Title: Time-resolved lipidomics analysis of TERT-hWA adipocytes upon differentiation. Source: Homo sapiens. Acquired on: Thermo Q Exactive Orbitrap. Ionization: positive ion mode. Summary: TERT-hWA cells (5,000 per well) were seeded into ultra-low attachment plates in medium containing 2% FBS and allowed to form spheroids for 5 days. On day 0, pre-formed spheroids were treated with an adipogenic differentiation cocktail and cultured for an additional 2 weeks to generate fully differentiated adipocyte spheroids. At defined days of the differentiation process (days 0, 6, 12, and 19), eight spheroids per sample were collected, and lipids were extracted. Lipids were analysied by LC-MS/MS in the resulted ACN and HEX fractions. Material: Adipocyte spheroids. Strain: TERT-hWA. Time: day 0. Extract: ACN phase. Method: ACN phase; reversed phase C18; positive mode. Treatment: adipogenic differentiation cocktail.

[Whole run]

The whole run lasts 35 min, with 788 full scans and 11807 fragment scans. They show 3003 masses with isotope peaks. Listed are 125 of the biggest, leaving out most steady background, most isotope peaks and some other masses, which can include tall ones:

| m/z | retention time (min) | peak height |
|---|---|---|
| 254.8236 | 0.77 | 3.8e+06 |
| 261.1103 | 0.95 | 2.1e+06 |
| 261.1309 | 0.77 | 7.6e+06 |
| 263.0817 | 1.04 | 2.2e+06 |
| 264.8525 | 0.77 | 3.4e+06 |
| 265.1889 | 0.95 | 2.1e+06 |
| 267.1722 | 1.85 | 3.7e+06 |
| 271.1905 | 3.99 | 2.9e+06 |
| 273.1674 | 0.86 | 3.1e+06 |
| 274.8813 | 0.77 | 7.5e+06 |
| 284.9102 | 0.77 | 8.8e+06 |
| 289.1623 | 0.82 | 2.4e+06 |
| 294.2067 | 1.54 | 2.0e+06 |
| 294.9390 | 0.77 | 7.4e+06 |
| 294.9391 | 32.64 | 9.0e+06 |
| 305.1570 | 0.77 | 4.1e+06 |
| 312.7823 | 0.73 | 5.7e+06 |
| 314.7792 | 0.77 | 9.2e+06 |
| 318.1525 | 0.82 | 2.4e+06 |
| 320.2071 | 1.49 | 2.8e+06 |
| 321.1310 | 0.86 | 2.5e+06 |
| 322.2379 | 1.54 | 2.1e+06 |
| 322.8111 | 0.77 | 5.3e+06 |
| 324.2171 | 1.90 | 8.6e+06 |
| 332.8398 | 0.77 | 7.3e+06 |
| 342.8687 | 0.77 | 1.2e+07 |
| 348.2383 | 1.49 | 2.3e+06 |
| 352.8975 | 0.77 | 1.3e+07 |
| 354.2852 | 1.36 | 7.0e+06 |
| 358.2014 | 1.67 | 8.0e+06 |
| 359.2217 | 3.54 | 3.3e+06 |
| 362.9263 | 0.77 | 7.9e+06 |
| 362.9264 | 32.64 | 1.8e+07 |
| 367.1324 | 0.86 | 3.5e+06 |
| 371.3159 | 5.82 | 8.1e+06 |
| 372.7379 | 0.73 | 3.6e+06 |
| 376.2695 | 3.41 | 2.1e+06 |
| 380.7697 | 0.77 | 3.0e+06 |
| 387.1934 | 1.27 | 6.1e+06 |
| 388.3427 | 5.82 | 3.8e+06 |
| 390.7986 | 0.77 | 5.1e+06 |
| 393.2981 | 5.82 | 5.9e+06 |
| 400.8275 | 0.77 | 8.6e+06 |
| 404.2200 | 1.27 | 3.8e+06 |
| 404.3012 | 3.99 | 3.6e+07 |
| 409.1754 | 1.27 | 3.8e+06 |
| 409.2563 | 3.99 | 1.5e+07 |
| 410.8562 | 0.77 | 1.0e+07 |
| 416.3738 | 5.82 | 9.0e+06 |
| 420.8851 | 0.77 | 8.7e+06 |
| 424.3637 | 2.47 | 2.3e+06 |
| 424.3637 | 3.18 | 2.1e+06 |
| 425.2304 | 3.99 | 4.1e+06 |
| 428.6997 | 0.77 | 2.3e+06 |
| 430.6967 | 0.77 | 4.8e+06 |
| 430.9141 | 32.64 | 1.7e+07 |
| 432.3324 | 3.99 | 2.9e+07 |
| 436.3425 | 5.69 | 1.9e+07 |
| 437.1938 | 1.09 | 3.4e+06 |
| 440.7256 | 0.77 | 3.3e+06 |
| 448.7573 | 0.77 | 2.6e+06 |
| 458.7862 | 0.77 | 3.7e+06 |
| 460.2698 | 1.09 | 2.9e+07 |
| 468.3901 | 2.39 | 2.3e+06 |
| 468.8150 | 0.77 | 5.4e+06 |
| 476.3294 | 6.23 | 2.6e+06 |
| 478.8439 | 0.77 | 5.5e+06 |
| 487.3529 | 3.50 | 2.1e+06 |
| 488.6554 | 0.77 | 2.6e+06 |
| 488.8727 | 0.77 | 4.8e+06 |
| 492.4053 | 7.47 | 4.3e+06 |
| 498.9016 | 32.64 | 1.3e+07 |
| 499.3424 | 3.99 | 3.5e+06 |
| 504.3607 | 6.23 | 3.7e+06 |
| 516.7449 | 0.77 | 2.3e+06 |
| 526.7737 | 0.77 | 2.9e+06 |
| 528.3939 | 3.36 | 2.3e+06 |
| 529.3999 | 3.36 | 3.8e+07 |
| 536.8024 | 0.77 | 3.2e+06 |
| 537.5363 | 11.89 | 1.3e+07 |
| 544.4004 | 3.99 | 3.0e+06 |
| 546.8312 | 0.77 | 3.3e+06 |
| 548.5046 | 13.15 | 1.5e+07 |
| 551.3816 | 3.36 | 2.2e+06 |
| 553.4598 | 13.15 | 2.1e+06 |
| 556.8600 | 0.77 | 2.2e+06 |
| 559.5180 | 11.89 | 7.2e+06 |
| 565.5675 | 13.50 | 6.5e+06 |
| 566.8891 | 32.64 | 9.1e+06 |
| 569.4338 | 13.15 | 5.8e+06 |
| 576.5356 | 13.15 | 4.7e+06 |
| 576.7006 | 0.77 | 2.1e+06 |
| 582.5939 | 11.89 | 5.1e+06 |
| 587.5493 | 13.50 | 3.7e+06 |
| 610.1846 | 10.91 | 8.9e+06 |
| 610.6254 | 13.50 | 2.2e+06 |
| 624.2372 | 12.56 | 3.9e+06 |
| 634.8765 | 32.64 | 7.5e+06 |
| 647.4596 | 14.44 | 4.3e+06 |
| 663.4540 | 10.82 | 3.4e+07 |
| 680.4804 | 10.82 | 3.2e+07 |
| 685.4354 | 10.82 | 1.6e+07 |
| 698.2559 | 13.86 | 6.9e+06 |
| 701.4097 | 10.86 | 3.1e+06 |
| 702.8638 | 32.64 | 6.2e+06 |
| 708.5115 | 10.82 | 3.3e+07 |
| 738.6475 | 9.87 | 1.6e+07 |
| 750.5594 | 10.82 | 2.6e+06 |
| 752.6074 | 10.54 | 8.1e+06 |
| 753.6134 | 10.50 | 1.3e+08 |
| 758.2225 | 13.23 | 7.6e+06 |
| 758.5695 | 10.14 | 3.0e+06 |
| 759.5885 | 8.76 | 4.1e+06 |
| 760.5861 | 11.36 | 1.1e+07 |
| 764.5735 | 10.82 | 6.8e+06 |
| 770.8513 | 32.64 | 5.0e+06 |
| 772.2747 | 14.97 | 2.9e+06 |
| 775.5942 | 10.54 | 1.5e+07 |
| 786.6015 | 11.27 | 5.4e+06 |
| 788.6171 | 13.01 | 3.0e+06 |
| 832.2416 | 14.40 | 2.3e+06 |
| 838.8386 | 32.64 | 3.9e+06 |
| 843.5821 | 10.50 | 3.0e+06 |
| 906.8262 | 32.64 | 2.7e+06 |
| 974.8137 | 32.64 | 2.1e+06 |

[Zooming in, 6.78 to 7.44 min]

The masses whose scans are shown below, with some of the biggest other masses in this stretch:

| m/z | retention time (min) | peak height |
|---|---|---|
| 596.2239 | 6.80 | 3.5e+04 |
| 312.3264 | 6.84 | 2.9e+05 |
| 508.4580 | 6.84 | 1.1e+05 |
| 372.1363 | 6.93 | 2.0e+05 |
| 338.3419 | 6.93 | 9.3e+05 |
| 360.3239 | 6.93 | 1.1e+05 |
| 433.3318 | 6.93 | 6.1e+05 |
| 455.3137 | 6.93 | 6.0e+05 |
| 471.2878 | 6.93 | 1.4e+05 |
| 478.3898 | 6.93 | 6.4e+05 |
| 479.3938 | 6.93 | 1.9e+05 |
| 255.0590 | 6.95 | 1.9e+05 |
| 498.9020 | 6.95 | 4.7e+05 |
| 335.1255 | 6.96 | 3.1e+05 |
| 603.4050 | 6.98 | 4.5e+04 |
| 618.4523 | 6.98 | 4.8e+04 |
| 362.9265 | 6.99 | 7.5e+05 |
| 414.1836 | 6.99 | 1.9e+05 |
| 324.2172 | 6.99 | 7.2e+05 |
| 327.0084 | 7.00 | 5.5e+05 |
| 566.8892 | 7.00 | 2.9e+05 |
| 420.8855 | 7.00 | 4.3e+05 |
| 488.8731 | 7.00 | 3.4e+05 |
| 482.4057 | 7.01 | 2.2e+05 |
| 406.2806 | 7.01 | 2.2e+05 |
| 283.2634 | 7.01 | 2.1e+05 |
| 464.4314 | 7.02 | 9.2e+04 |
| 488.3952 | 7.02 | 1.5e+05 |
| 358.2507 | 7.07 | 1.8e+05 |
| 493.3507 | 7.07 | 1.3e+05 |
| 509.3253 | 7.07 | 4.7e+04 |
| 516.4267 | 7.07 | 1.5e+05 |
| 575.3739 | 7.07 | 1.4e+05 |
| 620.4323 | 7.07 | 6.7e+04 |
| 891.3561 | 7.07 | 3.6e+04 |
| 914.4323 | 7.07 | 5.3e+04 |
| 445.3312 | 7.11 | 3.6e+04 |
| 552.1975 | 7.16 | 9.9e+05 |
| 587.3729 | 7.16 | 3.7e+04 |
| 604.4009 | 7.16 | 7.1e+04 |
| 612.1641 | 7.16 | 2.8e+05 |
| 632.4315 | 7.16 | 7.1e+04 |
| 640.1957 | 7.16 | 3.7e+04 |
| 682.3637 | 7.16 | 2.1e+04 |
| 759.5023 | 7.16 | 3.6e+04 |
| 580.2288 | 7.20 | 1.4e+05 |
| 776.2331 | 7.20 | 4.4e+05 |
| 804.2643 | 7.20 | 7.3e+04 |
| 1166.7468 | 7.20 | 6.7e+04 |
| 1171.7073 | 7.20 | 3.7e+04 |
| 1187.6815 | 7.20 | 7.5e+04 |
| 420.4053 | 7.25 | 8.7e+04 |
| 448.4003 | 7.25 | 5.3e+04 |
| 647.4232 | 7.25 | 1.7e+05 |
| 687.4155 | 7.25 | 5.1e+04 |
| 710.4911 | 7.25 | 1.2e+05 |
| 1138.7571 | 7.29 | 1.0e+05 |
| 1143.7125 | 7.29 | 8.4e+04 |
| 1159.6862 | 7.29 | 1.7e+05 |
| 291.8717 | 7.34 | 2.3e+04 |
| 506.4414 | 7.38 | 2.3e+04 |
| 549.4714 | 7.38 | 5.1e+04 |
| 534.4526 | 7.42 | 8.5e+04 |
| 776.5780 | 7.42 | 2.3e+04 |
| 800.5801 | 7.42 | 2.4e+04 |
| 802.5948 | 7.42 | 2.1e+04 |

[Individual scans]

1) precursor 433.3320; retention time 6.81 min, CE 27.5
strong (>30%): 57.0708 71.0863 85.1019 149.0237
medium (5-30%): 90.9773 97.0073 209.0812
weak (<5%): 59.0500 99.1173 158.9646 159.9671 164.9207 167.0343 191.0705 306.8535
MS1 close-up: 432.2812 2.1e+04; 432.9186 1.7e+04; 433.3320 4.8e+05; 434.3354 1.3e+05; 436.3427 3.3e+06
C27H45O4+; most likely C27H44O4 as [M+H]+. No structure assigned.
Candidates for C27H44O4 [M+H]+, with the chance of each:
- CC(C)CCCCCCCOC(=O)c1ccccc1C(=O)OCCCCCCC(C)C 0.14
- 2-O-decyl 1-O-nonyl benzene-1,2-dicarboxylate, CCCCCCCCCCOC(=O)c1ccccc1C(=O)OCCCCCCCCC 0.09
- something else 0.77

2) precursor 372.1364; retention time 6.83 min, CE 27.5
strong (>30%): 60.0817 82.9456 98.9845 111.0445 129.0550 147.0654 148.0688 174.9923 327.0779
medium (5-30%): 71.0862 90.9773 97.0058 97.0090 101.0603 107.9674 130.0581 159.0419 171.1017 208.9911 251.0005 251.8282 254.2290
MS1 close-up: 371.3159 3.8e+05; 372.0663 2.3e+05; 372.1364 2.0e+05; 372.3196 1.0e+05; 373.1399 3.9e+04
Precursor loses C2H7N to 327.0779. Small ions: 171.1017 C9H15O3+, 147.0654 C6H11O4+, 129.0550 C6H9O3+, 111.0445 C6H7O2+, 101.0603 C5H9O2+. The spectrum may be mixed.

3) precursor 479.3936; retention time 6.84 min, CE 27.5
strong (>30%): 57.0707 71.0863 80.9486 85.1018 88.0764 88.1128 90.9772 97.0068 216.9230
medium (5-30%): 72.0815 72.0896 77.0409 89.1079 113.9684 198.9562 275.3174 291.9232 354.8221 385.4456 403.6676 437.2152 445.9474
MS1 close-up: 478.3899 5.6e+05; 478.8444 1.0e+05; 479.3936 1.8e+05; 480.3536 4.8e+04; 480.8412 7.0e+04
Tentative composition C29H52NO4+. What was isolated is the M+1 isotope of that ion.

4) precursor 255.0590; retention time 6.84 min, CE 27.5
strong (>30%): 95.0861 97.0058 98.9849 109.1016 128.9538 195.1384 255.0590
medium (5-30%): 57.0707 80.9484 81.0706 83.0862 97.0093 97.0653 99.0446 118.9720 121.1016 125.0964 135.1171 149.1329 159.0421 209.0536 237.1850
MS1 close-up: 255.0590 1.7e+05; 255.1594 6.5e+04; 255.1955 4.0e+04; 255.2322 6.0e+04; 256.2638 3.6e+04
Small ions: 99.0446 C5H7O2+. The spectrum may be mixed.

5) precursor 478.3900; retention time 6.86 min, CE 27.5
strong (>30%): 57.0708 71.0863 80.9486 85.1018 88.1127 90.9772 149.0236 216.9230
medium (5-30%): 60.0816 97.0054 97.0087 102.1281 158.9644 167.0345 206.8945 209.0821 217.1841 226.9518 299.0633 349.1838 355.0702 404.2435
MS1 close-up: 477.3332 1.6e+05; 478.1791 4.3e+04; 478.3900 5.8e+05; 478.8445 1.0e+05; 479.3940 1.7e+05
Tentative composition C29H52NO4+.

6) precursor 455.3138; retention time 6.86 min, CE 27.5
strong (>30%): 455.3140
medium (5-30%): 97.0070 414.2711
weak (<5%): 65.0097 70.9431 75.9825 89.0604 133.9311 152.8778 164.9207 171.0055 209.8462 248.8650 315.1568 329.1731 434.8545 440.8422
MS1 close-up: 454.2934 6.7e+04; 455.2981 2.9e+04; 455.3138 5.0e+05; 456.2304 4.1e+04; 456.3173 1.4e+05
Appears at about the same time as scan 1, and together they fit one molecule, C27H44O4, as [M+H]+ there and [M+Na]+ here. The ion is then C27H44NaO4+.

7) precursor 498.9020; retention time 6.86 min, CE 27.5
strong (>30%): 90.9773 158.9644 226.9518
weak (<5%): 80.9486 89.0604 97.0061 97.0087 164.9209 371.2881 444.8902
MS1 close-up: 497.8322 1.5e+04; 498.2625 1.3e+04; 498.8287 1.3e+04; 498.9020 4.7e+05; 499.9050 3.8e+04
Likely salt cluster ion.

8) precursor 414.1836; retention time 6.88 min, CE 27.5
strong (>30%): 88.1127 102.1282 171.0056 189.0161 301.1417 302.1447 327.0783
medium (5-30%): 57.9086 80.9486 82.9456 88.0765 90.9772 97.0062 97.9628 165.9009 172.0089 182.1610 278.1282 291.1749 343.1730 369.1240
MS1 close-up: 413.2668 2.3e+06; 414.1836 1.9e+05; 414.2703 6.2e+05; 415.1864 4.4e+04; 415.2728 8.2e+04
Small ions: 102.1282 C6H16N+, 88.1127 C5H14N+. The spectrum may be mixed.

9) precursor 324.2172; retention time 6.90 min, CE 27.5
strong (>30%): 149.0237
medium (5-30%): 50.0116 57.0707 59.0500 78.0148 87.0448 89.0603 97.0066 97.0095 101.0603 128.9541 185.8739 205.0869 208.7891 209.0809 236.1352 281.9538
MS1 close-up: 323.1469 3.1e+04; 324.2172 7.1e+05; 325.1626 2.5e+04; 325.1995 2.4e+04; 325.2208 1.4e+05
C18H30NO4+; most likely C18H26O4 as [M+NH4]+. No structure assigned. Class: Benzene and substituted derivatives.
Candidates for C18H26O4 [M+NH4]+, with the chance of each:
- 2-O-heptyl 1-O-propyl benzene-1,2-dicarboxylate, CCCCCCCOC(=O)c1ccccc1C(=O)OCCC 0.16
- CCCOC(=O)c1ccccc1C(=O)OC(C(C)C)C(C)C 0.06
- 4-O-heptyl 1-O-propyl benzene-1,4-dicarboxylate, CCCCCCCOC(=O)c1ccc(C(=O)OCCC)cc1 0.05
- 3-O-heptyl 1-O-propyl benzene-1,3-dicarboxylate, CCCCCCCOC(=O)c1cccc(C(=O)OCCC)c1 0.03
- something else 0.70

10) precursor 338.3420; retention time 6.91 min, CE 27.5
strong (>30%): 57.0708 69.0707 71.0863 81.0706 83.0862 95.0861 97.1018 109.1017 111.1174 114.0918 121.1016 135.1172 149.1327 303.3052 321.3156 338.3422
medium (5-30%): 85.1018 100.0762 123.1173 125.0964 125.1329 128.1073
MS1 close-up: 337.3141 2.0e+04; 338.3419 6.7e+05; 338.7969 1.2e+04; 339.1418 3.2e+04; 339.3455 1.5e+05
C22H44NO+; most likely C22H43NO as [M+H]+. No structure assigned. Class: Fatty Acyls.

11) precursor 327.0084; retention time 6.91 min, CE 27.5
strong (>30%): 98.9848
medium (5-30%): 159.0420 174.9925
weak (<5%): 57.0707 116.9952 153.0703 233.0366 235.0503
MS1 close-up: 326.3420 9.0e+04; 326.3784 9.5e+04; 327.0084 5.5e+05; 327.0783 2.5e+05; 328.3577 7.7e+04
Tentative composition C9H19Cl3O4P+.

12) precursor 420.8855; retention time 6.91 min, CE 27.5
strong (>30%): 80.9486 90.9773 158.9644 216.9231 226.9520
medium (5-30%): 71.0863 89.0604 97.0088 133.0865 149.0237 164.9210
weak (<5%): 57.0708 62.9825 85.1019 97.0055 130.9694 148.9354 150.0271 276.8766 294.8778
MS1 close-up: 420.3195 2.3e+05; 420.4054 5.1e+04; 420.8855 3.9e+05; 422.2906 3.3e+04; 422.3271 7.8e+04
Likely inorganic or metal-containing ion.

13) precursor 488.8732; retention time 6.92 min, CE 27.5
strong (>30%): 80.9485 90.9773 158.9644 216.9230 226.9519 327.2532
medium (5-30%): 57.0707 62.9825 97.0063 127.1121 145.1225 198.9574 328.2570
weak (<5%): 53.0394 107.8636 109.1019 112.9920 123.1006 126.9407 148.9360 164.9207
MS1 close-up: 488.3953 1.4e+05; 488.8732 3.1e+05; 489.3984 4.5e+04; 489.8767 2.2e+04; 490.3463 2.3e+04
Likely inorganic or metal-containing ion.

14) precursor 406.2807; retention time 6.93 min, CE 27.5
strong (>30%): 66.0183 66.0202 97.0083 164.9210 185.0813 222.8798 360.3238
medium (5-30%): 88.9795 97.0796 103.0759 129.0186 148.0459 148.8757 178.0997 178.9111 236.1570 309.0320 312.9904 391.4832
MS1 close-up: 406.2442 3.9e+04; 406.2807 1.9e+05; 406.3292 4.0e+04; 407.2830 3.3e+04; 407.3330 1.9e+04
Tentative composition C20H40NO7+. The call may need more than this one scan. Some main peaks are unassigned, so the spectrum may be mixed.

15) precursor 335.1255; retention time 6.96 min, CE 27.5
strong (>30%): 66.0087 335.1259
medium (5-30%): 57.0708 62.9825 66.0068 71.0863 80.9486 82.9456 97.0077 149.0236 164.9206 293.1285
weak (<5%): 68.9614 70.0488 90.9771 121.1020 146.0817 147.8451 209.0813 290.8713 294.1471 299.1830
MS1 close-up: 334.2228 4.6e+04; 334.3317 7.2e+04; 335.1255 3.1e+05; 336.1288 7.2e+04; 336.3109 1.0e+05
Composition C19H20NaO4+; not identified further. Another ion of the same compound would help confirm this.

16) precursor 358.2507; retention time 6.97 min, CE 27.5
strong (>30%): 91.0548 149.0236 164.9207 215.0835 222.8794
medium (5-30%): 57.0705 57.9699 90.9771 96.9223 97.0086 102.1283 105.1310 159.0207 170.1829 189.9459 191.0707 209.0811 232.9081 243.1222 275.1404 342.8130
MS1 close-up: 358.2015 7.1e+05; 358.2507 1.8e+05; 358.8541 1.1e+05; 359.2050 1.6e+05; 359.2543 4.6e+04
Small ions: 102.1283 C6H16N+, 91.0548 C7H7+, 57.0705 C4H9+. Often a marker: 91.0548 (benzyl or tropylium); isomers are possible. The spectrum may be mixed.

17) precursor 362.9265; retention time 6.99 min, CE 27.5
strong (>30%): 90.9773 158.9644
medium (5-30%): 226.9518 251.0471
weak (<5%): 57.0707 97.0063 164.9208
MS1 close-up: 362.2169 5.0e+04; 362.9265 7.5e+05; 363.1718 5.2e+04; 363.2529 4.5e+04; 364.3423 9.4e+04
Likely salt cluster ion.

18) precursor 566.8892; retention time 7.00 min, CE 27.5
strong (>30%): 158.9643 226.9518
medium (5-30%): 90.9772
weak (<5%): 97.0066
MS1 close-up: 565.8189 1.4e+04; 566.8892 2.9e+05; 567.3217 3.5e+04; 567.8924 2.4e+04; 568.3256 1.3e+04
Likely salt cluster ion.

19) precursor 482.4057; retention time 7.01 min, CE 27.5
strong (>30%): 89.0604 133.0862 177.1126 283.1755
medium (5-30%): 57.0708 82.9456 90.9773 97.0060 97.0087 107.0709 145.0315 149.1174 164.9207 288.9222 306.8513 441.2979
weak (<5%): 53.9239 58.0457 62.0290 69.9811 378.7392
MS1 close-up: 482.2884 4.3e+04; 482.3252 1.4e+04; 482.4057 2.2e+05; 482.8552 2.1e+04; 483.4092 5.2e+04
C25H56NO7+; most likely C25H52O7 as [M+NH4]+. No structure assigned. Class: Organooxygen compounds.
Candidates for C25H52O7 [M+NH4]+, with the chance of each:
- CCCCCCCCCCCCCOCCOCCOCCOCCOCCOCCO 0.27
- CCCCCCCCCCCC(C)OCCOCCOCCOCCOCCOCCO (in silico) 0.08
- something else 0.65

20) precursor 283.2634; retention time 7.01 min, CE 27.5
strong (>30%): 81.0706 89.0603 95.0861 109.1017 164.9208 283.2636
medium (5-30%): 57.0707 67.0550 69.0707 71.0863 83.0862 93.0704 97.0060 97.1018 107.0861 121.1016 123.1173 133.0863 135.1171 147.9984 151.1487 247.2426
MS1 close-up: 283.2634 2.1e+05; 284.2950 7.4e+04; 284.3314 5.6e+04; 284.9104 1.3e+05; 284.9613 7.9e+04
C18H35O2+; most likely C18H34O2 as [M+H]+. No structure assigned.

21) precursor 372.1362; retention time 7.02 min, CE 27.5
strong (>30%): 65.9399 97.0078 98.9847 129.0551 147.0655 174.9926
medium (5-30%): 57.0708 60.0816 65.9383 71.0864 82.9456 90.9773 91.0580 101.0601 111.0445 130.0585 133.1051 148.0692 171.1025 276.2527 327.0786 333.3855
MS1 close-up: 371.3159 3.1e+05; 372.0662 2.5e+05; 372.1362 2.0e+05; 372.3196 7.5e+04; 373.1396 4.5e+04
Small ions: 171.1025 C9H15O3+, 147.0655 C6H11O4+, 129.0551 C6H9O3+, 111.0445 C6H7O2+, 101.0601 C5H9O2+. The spectrum may be mixed.

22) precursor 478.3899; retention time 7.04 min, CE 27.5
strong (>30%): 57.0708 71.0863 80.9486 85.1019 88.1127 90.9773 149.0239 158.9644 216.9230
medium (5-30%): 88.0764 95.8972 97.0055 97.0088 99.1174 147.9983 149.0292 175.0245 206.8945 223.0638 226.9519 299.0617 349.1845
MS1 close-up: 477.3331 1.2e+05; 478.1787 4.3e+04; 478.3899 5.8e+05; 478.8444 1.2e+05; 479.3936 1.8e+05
Tentative composition C29H52NO4+. Some main peaks are unassigned, so the spectrum may be mixed.

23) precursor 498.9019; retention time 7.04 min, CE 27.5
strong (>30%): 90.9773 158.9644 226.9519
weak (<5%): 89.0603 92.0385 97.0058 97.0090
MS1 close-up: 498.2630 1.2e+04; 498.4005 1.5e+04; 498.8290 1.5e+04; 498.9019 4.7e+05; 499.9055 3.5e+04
Likely salt cluster ion.

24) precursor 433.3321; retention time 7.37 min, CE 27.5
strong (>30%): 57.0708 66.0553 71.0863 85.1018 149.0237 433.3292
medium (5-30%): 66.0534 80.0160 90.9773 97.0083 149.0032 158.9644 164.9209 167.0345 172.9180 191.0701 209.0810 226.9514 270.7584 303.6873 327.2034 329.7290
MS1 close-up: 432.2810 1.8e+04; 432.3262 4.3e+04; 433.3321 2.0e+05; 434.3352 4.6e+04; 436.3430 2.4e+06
Tentatively 1-O-decyl 2-O-(7-methyloctyl) benzene-1,2-dicarboxylate, CCCCCCCCCCOC(=O)c1ccccc1C(=O)OCCCCCCC(C)C or a related isomer (C27H44O4, [M+H]+). Class: Benzene and substituted derivatives.

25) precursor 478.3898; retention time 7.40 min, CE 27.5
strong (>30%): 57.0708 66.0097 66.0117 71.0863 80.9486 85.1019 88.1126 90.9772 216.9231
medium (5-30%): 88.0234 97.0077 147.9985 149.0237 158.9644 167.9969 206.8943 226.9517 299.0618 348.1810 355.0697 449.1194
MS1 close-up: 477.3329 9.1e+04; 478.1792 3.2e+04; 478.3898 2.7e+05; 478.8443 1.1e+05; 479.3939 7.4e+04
Tentative composition C29H52NO4+. Some main peaks are unassigned, so the spectrum may be mixed.

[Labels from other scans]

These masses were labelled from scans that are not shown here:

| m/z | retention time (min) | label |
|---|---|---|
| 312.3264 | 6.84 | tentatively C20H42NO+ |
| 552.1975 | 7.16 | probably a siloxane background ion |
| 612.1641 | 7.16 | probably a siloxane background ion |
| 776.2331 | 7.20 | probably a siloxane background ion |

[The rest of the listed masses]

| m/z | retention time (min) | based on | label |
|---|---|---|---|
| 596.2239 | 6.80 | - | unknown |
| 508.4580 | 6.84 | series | probably a PEG-type polymer or detergent, one of a series with steps of C2H4O |
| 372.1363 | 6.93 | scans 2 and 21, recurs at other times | unknown (perhaps background, or a peak's tail) |
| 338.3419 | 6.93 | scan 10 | probably C22H43NO [M+H]+ |
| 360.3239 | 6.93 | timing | probably [M+Na]+ of the molecule that gives 338.3419 (C22H43NO) |
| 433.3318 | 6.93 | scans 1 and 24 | tentatively 1-O-decyl 2-O-(7-methyloctyl) benzene-1,2-dicarboxylate or an isomer, C27H44O4 [M+H]+, usually a lab contaminant |
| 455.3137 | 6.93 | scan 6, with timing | probably [M+Na]+ of the molecule that gives 433.3318 (C27H44O4), usually a lab contaminant |
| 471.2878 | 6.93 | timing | probably [M+K]+ of the molecule that gives 433.3318 (C27H44O4), usually a lab contaminant |
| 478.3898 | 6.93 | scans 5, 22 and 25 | tentatively C29H52NO4+ |
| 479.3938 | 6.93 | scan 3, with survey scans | probably an isotope peak of 478.3898 |
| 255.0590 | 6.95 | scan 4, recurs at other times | unknown (perhaps background, or a peak's tail) |
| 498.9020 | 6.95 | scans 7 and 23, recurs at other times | probably a salt cluster ion (perhaps background, or a peak's tail) |
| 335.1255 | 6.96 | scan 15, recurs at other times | probably C19H20NaO4+ (perhaps background, or a peak's tail) |
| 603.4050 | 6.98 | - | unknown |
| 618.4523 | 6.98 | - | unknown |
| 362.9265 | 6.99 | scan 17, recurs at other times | probably a salt cluster ion (perhaps background, or a peak's tail) |
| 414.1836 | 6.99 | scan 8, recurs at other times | unknown (perhaps background, or a peak's tail) |
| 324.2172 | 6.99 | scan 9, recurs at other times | probably C18H26O4 [M+NH4]+ (perhaps background, or a peak's tail) |
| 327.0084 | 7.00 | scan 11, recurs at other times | tentatively C9H19Cl3O4P+ (perhaps background, or a peak's tail) |
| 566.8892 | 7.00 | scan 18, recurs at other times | probably a salt cluster ion (perhaps background, or a peak's tail) |
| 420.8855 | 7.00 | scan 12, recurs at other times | probably an inorganic or metal-containing ion (perhaps background, or a peak's tail) |
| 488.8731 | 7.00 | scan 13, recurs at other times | probably an inorganic or metal-containing ion (perhaps background, or a peak's tail) |
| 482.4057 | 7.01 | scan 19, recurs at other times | probably C25H52O7 [M+NH4]+ (perhaps background, or a peak's tail) |
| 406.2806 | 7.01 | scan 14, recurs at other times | tentatively C20H40NO7+ (the spectrum may be mixed) (perhaps background, or a peak's tail) |
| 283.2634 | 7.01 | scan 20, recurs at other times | probably C18H34O2 [M+H]+ (perhaps background, or a peak's tail) |
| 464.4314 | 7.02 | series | probably a PEG-type polymer or detergent, one of a series with steps of C2H4O |
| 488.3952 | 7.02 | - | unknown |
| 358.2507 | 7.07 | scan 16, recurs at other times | unknown (perhaps background, or a peak's tail) |
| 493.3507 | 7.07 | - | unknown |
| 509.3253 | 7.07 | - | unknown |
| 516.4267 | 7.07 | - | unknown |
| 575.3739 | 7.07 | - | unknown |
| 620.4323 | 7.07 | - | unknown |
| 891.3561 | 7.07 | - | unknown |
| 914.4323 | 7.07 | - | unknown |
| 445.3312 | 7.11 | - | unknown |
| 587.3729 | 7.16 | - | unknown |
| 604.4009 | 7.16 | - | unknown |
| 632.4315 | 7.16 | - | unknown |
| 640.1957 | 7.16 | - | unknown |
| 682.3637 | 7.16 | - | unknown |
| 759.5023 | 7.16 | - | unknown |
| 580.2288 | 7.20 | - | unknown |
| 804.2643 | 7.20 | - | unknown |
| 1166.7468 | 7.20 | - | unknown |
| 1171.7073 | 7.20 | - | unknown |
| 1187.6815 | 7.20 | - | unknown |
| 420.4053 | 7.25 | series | probably a PEG-type polymer or detergent, one of a series with steps of C2H4O |
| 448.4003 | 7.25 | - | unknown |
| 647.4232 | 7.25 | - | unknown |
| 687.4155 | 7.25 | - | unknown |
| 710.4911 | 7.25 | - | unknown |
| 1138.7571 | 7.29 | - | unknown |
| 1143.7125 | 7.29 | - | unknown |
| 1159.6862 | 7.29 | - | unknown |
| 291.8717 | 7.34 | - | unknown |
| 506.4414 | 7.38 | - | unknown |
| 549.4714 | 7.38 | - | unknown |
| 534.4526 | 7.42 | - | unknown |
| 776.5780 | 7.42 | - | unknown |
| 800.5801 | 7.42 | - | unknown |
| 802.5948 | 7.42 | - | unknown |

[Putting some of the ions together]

- At 6.93 min, 3 masses probably come from one molecule, tentatively 1-O-decyl 2-O-(7-methyloctyl) benzene-1,2-dicarboxylate or an isomer (C27H44O4), usually a lab contaminant: 433.3318 [M+H]+, 455.3137 [M+Na]+ and 471.2878 [M+K]+.
- At 6.93 min, 2 masses probably come from one molecule, C22H43NO: 338.3419 [M+H]+ and 360.3239 [M+Na]+.